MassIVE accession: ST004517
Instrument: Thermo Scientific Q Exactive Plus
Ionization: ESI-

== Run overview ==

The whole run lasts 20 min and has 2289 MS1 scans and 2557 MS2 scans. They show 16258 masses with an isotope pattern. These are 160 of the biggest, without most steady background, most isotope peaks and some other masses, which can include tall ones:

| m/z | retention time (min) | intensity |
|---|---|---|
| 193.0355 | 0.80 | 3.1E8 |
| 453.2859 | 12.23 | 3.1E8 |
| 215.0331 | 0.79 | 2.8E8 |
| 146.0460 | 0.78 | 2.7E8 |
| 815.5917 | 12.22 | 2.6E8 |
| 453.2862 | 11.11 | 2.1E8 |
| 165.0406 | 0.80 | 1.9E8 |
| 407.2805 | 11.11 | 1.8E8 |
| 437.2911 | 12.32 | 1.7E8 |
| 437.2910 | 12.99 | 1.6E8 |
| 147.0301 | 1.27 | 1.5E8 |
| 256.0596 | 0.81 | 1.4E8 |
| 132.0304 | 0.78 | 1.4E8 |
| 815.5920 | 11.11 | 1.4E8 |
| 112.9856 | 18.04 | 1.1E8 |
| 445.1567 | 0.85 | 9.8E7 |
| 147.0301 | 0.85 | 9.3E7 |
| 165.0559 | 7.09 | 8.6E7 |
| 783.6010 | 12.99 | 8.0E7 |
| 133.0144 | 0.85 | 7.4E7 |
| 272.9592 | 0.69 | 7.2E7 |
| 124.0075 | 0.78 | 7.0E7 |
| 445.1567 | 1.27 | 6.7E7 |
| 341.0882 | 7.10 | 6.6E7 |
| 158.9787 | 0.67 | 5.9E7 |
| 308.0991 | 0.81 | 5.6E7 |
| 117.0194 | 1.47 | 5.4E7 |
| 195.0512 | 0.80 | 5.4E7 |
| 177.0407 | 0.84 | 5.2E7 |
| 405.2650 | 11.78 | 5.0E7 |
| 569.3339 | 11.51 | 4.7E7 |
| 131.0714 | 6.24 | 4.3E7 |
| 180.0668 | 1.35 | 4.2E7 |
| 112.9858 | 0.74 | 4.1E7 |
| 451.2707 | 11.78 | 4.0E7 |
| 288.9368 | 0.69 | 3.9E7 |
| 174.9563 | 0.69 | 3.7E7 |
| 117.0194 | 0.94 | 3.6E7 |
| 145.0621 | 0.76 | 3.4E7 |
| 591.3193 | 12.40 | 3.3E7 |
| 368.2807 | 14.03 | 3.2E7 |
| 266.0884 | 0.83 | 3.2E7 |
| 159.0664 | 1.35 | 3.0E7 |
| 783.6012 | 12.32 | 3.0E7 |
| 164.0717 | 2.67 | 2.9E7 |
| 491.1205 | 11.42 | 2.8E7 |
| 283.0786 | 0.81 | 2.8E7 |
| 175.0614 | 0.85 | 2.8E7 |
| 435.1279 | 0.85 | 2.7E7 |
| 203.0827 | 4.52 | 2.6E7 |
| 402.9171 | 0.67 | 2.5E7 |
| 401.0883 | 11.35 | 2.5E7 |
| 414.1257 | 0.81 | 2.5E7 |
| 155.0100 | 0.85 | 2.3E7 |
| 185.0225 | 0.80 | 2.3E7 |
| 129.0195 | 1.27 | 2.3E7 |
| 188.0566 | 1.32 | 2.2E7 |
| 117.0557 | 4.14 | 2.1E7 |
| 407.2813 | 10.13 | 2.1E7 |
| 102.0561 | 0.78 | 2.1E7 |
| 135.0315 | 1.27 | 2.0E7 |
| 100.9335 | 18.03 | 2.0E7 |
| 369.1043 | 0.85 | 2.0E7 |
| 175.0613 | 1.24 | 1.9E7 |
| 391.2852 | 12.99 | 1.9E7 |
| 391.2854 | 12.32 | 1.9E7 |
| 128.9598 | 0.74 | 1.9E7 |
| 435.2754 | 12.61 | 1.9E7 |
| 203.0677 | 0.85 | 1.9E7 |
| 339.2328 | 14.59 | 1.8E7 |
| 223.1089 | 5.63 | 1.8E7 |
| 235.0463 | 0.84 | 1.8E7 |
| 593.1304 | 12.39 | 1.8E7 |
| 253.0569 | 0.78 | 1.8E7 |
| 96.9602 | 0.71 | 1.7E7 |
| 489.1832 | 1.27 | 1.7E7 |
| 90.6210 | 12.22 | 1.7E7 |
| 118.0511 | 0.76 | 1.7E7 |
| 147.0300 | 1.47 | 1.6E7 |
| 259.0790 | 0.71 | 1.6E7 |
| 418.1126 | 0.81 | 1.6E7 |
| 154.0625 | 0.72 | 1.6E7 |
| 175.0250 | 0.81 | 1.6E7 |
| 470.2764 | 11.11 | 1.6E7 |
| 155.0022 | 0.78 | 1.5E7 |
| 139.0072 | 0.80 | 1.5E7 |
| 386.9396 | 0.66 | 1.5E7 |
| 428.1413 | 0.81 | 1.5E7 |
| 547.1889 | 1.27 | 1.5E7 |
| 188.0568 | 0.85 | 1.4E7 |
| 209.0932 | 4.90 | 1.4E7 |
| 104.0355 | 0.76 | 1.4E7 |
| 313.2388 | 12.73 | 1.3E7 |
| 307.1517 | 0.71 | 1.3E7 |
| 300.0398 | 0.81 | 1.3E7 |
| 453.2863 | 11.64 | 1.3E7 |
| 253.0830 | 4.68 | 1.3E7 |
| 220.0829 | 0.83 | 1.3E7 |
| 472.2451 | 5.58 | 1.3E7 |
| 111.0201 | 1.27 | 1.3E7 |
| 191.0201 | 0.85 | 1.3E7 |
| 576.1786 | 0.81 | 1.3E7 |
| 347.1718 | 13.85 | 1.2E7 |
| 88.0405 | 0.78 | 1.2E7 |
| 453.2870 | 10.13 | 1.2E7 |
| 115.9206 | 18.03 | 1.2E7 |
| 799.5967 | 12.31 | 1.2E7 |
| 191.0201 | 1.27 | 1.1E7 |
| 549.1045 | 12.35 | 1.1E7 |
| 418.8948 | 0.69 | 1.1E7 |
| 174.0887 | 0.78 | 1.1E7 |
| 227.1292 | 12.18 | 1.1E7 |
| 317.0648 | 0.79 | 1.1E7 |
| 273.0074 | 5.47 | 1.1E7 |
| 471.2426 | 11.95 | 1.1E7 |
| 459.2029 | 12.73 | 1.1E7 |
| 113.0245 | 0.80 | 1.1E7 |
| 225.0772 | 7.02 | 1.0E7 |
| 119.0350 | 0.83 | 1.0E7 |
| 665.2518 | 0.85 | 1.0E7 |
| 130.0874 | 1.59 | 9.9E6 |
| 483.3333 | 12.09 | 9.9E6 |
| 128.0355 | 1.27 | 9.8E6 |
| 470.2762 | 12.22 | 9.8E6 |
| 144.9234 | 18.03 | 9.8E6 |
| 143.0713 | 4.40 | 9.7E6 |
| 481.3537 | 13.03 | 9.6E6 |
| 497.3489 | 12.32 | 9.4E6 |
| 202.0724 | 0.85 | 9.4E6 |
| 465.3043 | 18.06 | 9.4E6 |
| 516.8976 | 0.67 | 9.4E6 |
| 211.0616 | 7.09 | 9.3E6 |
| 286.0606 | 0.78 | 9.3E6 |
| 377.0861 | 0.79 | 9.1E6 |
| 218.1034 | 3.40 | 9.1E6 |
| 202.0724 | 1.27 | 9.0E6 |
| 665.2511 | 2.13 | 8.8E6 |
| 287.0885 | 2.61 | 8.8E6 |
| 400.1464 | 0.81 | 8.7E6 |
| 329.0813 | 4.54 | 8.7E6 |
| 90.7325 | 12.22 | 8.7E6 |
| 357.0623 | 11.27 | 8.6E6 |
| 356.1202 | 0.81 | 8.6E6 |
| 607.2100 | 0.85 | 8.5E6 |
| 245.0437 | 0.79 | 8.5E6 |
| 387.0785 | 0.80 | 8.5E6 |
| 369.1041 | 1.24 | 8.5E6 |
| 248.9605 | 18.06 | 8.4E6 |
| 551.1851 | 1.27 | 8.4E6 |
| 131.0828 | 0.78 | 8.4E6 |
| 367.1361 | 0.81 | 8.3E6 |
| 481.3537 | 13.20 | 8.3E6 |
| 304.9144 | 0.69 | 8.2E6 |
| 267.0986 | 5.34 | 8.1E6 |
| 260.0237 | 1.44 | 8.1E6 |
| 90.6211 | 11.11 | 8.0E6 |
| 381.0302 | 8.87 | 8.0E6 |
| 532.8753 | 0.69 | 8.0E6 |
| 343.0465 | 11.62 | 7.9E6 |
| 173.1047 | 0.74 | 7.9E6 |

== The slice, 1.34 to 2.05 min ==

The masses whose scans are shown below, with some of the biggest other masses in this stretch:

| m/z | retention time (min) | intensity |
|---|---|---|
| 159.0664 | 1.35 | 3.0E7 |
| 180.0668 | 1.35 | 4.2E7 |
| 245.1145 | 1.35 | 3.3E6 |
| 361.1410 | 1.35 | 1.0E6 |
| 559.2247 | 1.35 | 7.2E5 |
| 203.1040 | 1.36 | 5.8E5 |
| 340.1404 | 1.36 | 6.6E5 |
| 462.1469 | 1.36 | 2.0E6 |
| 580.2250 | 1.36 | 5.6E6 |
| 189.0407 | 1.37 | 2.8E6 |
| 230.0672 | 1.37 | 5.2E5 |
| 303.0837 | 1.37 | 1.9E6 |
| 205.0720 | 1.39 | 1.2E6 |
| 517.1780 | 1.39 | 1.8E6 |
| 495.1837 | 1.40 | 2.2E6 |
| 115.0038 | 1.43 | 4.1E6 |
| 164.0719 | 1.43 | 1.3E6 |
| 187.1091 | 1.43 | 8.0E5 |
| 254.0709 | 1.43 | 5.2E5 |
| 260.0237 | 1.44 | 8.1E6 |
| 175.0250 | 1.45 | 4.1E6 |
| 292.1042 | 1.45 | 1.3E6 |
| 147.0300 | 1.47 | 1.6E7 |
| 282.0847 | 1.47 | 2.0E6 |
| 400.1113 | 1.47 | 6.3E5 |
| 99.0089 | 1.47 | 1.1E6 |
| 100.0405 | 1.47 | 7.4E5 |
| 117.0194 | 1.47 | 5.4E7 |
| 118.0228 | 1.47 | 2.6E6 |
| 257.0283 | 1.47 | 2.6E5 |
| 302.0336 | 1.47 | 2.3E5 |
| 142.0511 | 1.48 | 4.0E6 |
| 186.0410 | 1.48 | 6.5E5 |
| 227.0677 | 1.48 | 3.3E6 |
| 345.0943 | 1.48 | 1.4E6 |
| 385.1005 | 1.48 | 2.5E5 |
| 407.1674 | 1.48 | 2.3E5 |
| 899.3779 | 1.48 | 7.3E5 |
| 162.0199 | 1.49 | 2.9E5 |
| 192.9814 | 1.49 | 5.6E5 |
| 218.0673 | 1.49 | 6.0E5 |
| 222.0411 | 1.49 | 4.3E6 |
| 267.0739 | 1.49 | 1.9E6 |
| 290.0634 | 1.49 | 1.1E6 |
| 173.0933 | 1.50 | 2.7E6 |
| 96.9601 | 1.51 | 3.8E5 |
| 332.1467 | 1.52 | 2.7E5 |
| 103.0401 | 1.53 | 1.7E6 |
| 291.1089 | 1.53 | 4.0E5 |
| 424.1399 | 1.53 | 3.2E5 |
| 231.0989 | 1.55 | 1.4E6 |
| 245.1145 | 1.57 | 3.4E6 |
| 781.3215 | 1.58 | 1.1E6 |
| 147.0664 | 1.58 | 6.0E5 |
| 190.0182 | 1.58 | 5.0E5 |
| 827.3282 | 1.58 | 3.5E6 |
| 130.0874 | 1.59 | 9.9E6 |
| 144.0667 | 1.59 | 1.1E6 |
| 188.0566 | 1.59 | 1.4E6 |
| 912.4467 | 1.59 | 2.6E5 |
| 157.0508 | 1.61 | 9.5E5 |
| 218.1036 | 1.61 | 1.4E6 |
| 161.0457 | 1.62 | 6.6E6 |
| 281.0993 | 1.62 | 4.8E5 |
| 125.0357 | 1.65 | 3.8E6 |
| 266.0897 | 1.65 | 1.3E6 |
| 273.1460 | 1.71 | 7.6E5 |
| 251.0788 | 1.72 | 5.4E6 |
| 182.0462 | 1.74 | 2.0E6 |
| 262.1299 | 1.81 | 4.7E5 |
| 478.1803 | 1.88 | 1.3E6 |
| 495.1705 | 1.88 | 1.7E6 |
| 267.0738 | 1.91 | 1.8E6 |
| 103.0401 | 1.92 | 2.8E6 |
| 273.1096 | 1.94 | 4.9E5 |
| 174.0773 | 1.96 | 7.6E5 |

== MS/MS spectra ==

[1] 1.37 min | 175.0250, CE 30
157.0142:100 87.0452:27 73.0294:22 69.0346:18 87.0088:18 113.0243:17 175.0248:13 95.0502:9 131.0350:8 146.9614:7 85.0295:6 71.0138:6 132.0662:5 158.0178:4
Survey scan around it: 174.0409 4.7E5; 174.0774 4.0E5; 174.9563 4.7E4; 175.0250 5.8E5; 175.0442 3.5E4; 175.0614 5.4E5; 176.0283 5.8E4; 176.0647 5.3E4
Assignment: C6H8O6, [M-H]-: Tricarballylic acid or an isomer (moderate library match). O=C(O)CC(CC(=O)O)C(=O)O. Compound class: Organic acids and derivatives > Carboxylic acids and derivatives.

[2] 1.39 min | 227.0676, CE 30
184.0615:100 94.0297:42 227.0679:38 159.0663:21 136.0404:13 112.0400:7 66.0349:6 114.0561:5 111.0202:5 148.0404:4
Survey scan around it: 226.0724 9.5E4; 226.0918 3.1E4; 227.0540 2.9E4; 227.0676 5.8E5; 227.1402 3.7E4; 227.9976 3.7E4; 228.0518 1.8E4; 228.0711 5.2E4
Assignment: Fragment formulas: 184.0615 C8H10NO4-, 136.0404 C7H6NO2-, 94.0297 C5H4NO-. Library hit: deoxyuridine; C9H12N2O5; [M-H]-; O=c1nc(O)ccn1C1CC(O)C(CO)O1. Isomers are not excluded. Class: Nucleosides, nucleotides, and analogues / Pyrimidine nucleosides.

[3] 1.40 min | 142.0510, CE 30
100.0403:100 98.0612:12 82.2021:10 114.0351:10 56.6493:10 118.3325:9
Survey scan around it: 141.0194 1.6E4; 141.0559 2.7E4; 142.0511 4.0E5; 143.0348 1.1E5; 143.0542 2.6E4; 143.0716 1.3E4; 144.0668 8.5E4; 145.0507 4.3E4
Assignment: Likely formula C6H9NO3 ([M-H]-, ion C6H8NO3-). (p = 0.90).
Possible structures for C6H9NO3 [M-H]- (probability): 1-acetylazetidine-2-carboxylic acid, CC(=O)N1CCC1C(=O)O (0.37); 1-acetylazetidine-3-carboxylic acid, CC(=O)N1CC(C(=O)O)C1 (0.04); something else (0.59)

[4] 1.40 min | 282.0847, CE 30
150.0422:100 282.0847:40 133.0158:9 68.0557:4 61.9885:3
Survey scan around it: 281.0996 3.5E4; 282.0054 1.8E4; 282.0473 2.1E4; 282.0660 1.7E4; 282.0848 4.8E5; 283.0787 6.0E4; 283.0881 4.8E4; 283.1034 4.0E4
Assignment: Likely Guanosine, Nc1nc2c(ncn2C2OC(CO)C(O)C2O)c(=O)[nH]1 or a close isomer (C10H13N5O5, [M-H]-). (p = 0.79).
Possible structures for C10H13N5O5 [M-H]- (probability): Guanosine, Nc1nc2c(ncn2C2OC(CO)C(O)C2O)c(=O)[nH]1 (0.29); Nc1nc2c(ncn2C2(O)COC(CO)C2O)c(=O)[nH]1 (0.05); something else (0.66)

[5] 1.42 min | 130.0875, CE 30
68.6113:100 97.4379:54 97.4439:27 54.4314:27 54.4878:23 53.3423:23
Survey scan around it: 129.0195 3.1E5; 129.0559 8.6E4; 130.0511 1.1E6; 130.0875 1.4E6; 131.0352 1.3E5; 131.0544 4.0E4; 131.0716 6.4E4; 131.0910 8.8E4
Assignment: Tentative composition C6H12NO2-. This scan alone may not settle the call. Much of the strong signal is not assigned to this ion.

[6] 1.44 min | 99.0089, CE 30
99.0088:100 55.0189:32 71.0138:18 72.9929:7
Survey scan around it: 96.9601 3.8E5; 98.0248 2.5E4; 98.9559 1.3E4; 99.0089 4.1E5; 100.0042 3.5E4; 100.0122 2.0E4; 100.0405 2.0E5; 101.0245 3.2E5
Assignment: Likely formula C4H4O3 ([M-H]-, ion C4H3O3-). (p = 0.89).
Possible structures for C4H4O3 [M-H]- (probability): Succinic anhydride, O=C1CCC(=O)O1 (0.21); 2-hydroxybut-3-ynoic acid, C#CC(O)C(=O)O (0.12); something else (0.67)

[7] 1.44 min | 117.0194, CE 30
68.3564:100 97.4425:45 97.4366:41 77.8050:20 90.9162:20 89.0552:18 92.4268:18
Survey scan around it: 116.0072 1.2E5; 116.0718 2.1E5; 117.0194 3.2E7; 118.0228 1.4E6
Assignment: Ion formula C4H5O4-; adduct and structure open. This scan alone may not settle the call. Much of the strong signal is not assigned to this ion.

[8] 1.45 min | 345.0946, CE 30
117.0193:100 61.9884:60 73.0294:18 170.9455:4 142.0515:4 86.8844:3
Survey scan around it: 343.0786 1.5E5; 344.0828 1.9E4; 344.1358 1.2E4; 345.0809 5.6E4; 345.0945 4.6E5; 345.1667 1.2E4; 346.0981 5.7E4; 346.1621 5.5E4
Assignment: Tentative composition C13H17N2O9-. Another ion of the same compound would help confirm this. (p = 0.62)

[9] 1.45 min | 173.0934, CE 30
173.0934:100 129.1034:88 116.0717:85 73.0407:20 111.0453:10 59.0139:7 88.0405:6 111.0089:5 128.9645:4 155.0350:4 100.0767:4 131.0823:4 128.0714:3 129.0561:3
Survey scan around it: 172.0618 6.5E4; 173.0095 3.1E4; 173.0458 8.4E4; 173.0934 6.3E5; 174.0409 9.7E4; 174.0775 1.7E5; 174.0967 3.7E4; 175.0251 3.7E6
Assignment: Ion formula C7H13N2O3-; adduct and structure open. (p = 1.00) Likely class: Carboxylic acids and derivatives.

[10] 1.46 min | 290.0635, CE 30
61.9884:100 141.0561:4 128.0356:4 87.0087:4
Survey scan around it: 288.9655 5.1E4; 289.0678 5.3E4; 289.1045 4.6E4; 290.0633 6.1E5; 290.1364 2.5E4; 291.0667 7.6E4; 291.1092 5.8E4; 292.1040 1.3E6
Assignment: Elutes with scan 2, and together they fit one molecule, C9H12N2O5, as [M-H]- there and [M+NO3]- here. The ion is then C9H12N3O8-.

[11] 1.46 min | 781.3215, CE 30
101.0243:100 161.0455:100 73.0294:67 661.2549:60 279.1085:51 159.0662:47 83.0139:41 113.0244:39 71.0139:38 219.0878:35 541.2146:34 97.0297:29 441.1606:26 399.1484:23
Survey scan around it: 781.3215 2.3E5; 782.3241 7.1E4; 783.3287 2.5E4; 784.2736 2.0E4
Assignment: No annotation.

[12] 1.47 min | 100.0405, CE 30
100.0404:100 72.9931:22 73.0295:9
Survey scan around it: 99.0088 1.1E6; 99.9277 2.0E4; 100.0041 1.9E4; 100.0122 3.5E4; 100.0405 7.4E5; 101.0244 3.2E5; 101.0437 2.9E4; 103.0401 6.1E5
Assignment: Appears at about the same time as scan 3, which has this ion among its fragments, so it may be a piece formed before the scan. Without that clue: Ion formula C4H6NO2-; adduct and structure open. This scan alone may not settle the call.

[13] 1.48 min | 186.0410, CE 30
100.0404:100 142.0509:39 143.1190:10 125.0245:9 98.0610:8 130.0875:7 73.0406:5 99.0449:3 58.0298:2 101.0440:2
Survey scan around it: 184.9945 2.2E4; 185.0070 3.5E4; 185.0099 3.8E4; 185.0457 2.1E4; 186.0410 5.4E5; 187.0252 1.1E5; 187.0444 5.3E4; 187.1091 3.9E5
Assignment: Assigned product ions: 142.0509 C6H8NO3-, 100.0404 C4H6NO2-. Likely formula C7H9NO5 ([M-H]-, ion C7H8NO5-). (p = 0.98).
Possible structures for C7H9NO5 [M-H]- (probability): 2-acetamidopent-2-enedioic acid, CC(=O)NC(=CCC(=O)O)C(=O)O (0.18); Macpca, O=C(O)CC(=O)NC1(C(=O)O)CC1 (0.15); something else (0.67)

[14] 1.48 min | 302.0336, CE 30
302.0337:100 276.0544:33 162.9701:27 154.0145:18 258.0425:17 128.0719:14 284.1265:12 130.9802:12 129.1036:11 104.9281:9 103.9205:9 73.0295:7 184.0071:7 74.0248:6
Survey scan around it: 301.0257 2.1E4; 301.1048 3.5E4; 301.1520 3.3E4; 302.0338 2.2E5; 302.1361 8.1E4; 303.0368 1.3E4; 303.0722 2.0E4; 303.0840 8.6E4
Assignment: Mass differences fit CO2 to 258.0425.

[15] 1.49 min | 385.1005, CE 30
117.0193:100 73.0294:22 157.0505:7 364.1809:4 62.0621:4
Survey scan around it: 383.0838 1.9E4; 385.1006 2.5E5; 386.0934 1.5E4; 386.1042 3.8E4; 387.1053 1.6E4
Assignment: Ranked ion formulas (unconfirmed): C14H25O8S2-, score 0.25; C13H21O13-, score 0.12.

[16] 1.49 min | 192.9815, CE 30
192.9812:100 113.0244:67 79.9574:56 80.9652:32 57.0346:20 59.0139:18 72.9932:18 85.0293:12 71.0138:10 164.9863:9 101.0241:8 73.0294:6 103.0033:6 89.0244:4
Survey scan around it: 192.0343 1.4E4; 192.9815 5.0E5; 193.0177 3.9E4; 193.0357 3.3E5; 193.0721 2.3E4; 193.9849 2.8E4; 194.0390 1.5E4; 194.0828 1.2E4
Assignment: Likely formula C5H6O6S ([M-H]-, ion C5H5O6S-). (p = 0.94)

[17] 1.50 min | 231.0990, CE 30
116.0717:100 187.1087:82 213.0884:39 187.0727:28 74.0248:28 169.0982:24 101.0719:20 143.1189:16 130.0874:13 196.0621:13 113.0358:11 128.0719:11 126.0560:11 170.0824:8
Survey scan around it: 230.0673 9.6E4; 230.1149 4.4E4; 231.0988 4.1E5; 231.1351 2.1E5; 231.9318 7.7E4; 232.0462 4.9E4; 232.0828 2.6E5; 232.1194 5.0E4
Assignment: Likely Aspartyl-Valine, CC(C)C(NC(=O)C(N)CC(=O)O)C(=O)O or a close isomer (C9H16N2O5, [M-H]-). (p = 0.71) Likely class: Carboxylic acids and derivatives.

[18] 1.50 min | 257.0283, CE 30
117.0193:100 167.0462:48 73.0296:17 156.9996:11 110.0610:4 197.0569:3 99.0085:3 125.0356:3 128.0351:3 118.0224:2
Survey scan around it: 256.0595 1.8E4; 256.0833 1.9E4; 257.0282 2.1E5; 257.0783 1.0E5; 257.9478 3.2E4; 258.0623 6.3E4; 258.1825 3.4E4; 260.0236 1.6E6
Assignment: Elutes with scan 1, and together they fit one molecule, C6H8O6, as [M-H]- there and [M-H+CH3COONa]- here. That would make the ion C8H10NaO8-.

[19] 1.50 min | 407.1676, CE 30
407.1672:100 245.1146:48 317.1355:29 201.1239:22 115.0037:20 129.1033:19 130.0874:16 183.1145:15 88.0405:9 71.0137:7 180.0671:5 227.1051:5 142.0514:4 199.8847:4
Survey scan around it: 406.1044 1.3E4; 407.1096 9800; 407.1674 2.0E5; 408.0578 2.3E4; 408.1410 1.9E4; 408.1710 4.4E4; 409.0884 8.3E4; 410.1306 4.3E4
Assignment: Assigned ions: 317.1355 C13H21N2O7-, 245.1146 C10H17N2O5-, 201.1239 C9H17N2O3-, 130.0874 C6H12NO2-, 129.1033 C6H13N2O-, 115.0037 C4H3O4-. Likely formula C16H28N2O10 ([M-H]-, ion C16H27N2O10-). (p = 0.98). Likely class: Carboxylic acids and derivatives.
Possible structures for C16H28N2O10 [M-H]- (probability): N-(1-deoxyfructos-1-yl)-isoleucyl-aspartate, CCC(C)C(NCC1(O)OCC(O)C(O)C1O)C(=O)NC(CC(=O)O)C(=O)O (0.18); something else (0.82)

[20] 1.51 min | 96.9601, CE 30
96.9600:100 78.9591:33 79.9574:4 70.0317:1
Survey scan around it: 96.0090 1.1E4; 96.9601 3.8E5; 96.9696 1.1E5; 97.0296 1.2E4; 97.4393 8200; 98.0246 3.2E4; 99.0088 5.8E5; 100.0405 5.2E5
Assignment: Reads as inorganic or metal-containing ion. (p = 0.65)

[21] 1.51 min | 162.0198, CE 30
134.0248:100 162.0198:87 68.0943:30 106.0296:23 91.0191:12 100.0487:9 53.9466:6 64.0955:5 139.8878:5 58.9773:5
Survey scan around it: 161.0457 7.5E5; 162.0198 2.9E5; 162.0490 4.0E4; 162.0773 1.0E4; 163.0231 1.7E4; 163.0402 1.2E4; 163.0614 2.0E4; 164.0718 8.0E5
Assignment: Peaks explained: 134.0248 C7H4NO2-, 106.0296 C6H4NO-. Likely formula C8H5NO3 ([M-H]-, ion C8H4NO3-). (p = 0.89).
Possible structures for C8H5NO3 [M-H]- (probability): N#Cc1cc(O)c(C=O)cc1O (in silico) (0.05); 5-hydroxy-1,3-benzoxazole-4-carbaldehyde, O=Cc1c(O)ccc2ocnc12 (0.04); 7-hydroxy-1,3-benzoxazole-2-carbaldehyde, O=Cc1nc2cccc(O)c2o1 (0.04); something else (0.87)

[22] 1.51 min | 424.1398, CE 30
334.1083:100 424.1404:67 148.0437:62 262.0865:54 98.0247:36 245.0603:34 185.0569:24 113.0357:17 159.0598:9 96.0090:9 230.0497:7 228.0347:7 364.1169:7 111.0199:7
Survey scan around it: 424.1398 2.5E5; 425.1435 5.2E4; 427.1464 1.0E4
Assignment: Likely formula C15H27N3O9S ([M-H]-, ion C15H26N3O9S-). (p = 0.99). Likely class: Carboxylic acids and derivatives.
Possible structures for C15H27N3O9S [M-H]- (probability): CSCCC(NC(=O)C(CC(N)=O)NCC(=O)C(O)C(O)C(O)CO)C(=O)O (in silico) (0.18); something else (0.82)

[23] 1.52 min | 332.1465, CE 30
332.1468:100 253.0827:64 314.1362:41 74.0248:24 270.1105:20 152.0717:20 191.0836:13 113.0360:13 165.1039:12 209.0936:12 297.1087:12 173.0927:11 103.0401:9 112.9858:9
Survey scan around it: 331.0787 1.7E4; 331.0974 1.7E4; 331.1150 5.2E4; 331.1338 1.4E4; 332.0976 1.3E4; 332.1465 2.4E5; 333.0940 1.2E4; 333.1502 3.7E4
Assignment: [M-H]- of C13H23N3O7; a weak lead is Asp-Val-Thr, CC(C)C(NC(=O)C(N)CC(=O)O)C(=O)NC(C(=O)O)C(C)O or something close to it. (p = 0.64) Likely class: Polypeptides.

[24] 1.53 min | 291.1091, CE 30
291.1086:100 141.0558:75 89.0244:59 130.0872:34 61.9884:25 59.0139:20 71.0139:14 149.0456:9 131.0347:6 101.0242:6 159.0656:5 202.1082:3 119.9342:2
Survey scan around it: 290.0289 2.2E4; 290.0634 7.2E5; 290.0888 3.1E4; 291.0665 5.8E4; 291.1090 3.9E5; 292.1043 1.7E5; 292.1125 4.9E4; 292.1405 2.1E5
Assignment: Tentative composition C12H19O8-. (p = 0.88) Likely class: Organooxygen compounds.

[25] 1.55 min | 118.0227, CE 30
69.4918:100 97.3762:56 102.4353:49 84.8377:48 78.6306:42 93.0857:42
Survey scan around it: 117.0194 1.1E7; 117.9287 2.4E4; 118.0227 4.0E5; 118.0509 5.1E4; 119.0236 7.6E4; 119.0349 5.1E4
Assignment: Tentative composition C4H5O4-. The selected precursor is its M+1 isotope peak.

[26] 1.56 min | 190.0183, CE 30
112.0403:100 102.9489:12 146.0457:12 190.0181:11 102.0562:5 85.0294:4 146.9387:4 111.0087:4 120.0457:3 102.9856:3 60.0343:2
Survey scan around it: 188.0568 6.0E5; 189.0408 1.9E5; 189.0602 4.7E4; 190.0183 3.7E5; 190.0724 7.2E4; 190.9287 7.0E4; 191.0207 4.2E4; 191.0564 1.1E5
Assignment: Likely formula C6H9NO4S ([M-H]-, ion C6H8NO4S-). (p = 0.99). Likely class: Carboxylic acids and derivatives.
Possible structures for C6H9NO4S [M-H]- (probability): 2-methyl-1,3-thiazolidine-2,4-dicarboxylic acid, CC1(C(=O)O)NC(C(=O)O)CS1 (0.14); 2-(2-oxopropanoylamino)-3-sulfanylpropanoic acid, CC(=O)C(=O)NC(CS)C(=O)O (in silico) (0.11); something else (0.75)

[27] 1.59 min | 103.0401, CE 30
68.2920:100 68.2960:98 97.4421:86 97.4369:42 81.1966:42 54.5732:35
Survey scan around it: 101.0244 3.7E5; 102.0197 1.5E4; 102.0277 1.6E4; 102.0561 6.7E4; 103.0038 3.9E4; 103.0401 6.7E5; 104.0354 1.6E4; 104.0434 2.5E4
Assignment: Tentative composition C4H7O3-. This scan alone may not settle the call. Much of the strong signal is not assigned to this ion.

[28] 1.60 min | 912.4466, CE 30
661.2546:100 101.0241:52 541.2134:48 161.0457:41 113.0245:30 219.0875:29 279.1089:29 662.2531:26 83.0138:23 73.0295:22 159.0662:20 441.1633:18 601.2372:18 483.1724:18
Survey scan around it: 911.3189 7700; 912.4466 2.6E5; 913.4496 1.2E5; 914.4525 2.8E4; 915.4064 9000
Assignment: No confident match or formula.

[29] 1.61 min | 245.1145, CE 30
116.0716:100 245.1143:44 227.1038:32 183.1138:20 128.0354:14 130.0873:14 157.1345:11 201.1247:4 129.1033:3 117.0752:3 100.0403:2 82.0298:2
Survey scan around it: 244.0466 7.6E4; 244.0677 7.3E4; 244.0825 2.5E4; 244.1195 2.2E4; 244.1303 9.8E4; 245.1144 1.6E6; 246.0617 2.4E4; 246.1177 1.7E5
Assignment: C10H18N2O5, [M-H]-: Val-Glu or an isomer (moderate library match). C(C)(C)C(N)C(=O)NC(CCC(=O)O)C(=O)O. Belongs to Organic acids and derivatives / Carboxylic acids and derivatives.

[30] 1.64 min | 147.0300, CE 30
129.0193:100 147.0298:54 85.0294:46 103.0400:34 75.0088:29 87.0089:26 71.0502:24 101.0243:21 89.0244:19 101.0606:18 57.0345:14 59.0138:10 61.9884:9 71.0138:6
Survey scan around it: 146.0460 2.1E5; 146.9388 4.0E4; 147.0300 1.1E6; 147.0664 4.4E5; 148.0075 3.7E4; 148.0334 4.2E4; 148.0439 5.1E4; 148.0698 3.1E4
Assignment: Ion formula C5H7O5-; adduct and structure open. (p = 1.00) Likely class: Fatty Acyls.

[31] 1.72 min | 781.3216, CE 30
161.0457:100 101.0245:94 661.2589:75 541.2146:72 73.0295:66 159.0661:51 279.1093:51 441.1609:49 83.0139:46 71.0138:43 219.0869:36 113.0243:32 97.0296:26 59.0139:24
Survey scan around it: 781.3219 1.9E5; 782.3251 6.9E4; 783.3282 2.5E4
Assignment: Unassigned.

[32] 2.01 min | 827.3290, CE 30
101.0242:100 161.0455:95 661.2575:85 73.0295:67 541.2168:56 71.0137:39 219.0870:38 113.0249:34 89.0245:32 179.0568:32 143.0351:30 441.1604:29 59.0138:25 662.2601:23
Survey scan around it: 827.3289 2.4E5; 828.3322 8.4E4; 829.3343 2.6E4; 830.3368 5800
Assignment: No annotation.

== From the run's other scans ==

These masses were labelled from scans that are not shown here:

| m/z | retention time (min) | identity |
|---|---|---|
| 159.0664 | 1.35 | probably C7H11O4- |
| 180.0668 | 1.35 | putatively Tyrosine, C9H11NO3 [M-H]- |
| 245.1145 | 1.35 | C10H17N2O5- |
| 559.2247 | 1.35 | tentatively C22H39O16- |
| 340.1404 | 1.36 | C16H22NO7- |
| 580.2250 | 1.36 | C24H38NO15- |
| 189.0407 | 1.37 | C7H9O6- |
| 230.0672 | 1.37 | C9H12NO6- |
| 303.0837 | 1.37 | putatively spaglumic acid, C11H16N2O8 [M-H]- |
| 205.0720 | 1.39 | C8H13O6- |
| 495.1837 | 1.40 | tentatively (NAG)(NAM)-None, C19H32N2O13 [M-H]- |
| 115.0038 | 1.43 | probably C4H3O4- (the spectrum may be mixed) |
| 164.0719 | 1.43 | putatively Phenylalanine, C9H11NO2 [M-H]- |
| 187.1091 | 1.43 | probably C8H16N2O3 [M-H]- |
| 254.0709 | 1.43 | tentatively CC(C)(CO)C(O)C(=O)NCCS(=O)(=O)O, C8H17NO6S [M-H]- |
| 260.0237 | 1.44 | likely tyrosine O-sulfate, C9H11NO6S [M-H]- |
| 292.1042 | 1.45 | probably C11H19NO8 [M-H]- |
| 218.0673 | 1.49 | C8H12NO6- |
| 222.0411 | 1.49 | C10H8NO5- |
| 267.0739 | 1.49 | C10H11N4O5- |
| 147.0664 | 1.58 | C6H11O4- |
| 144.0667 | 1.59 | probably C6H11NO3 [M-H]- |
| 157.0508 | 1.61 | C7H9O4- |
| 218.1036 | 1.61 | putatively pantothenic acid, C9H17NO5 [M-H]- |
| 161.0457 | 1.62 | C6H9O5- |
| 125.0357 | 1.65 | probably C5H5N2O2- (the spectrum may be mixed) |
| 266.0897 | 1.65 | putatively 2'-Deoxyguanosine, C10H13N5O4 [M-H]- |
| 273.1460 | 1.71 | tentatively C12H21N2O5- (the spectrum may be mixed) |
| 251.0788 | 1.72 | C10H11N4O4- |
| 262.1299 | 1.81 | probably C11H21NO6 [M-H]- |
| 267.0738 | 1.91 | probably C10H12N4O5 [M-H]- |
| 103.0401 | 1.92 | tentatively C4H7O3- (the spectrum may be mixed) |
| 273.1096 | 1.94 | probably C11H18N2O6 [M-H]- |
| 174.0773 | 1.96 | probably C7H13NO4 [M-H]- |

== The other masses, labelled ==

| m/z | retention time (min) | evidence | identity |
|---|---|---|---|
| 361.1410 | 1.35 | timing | probably [2M-H]- of the molecule that gives 180.0668 (putatively Tyrosine) |
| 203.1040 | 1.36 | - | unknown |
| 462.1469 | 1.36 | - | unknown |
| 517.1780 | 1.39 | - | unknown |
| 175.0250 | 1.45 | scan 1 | tentatively Tricarballylic acid or an isomer, C6H8O6 [M-H]- |
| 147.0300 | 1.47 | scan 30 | C5H7O5- |
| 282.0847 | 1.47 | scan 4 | likely Guanosine or an isomer, C10H13N5O5 [M-H]- |
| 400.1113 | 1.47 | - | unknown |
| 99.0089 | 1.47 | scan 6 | probably C4H4O3 [M-H]- |
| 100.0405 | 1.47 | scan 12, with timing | C4H6NO2-, probably an in-source fragment of the molecule that gives 142.0511 (C6H9NO3) |
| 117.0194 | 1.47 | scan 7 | probably C4H5O4- (the spectrum may be mixed) |
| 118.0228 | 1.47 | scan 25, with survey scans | probably an isotope peak of 117.0194 |
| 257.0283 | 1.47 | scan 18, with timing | probably [M-H+CH3COONa]- of the molecule that gives 175.0250 (tentatively Tricarballylic acid or an isomer) |
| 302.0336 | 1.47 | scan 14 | unknown |
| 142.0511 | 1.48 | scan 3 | probably C6H9NO3 [M-H]- |
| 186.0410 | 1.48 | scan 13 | probably C7H9NO5 [M-H]- |
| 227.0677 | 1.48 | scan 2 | putatively deoxyuridine, C9H12N2O5 [M-H]- |
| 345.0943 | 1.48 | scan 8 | tentatively C13H17N2O9- |
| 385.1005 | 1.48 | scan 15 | unknown |
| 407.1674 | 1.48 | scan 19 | probably C16H28N2O10 [M-H]- |
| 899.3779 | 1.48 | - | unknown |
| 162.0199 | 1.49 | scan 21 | probably C8H5NO3 [M-H]- |
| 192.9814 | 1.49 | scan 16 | probably C5H6O6S [M-H]- |
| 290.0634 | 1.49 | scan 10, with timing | probably [M+NO3]- of the molecule that gives 227.0677 (putatively deoxyuridine) |
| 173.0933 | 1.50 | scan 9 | C7H13N2O3- |
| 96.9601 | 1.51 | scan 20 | probably an inorganic or metal-containing ion |
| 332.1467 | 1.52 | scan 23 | tentatively Asp-Val-Thr or an isomer, C13H23N3O7 [M-H]- |
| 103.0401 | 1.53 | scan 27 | tentatively C4H7O3- (the spectrum may be mixed) |
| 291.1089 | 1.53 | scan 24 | tentatively C12H19O8- |
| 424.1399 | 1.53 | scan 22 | probably C15H27N3O9S [M-H]- |
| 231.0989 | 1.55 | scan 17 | likely Aspartyl-Valine or an isomer, C9H16N2O5 [M-H]- |
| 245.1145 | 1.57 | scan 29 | tentatively Val-Glu or an isomer, C10H18N2O5 [M-H]- |
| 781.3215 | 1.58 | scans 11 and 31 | unknown |
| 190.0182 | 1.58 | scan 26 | probably C6H9NO4S [M-H]- |
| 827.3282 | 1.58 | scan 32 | unknown |
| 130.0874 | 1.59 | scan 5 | tentatively C6H12NO2- (the spectrum may be mixed) |
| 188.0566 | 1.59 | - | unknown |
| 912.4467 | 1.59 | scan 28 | unknown |
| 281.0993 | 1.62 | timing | probably [M+NO3]- of the molecule that gives 218.1036 (putatively pantothenic acid) |
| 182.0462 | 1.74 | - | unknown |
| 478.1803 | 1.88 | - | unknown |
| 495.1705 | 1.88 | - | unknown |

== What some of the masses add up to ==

- At 1.35 min, 2 masses probably come from one molecule, putatively Tyrosine (C9H11NO3): 180.0668 [M-H]- and 361.1410 [2M-H]-.
- At 1.45 min, 2 masses probably come from one molecule, tentatively Tricarballylic acid or an isomer (C6H8O6): 175.0250 [M-H]- and 257.0283 [M-H+CH3COONa]-.
- At 1.48 min, 2 masses probably come from one molecule, putatively deoxyuridine (C9H12N2O5): 227.0677 [M-H]- and 290.0634 [M+NO3]-.
- At 1.48 min, 2 masses probably come from one molecule, C6H9NO3: 142.0511 [M-H]- and 100.0405 fragment.
- At 1.61 min, 2 masses probably come from one molecule, putatively pantothenic acid (C9H17NO5): 218.1036 [M-H]- and 281.0993 [M+NO3]-.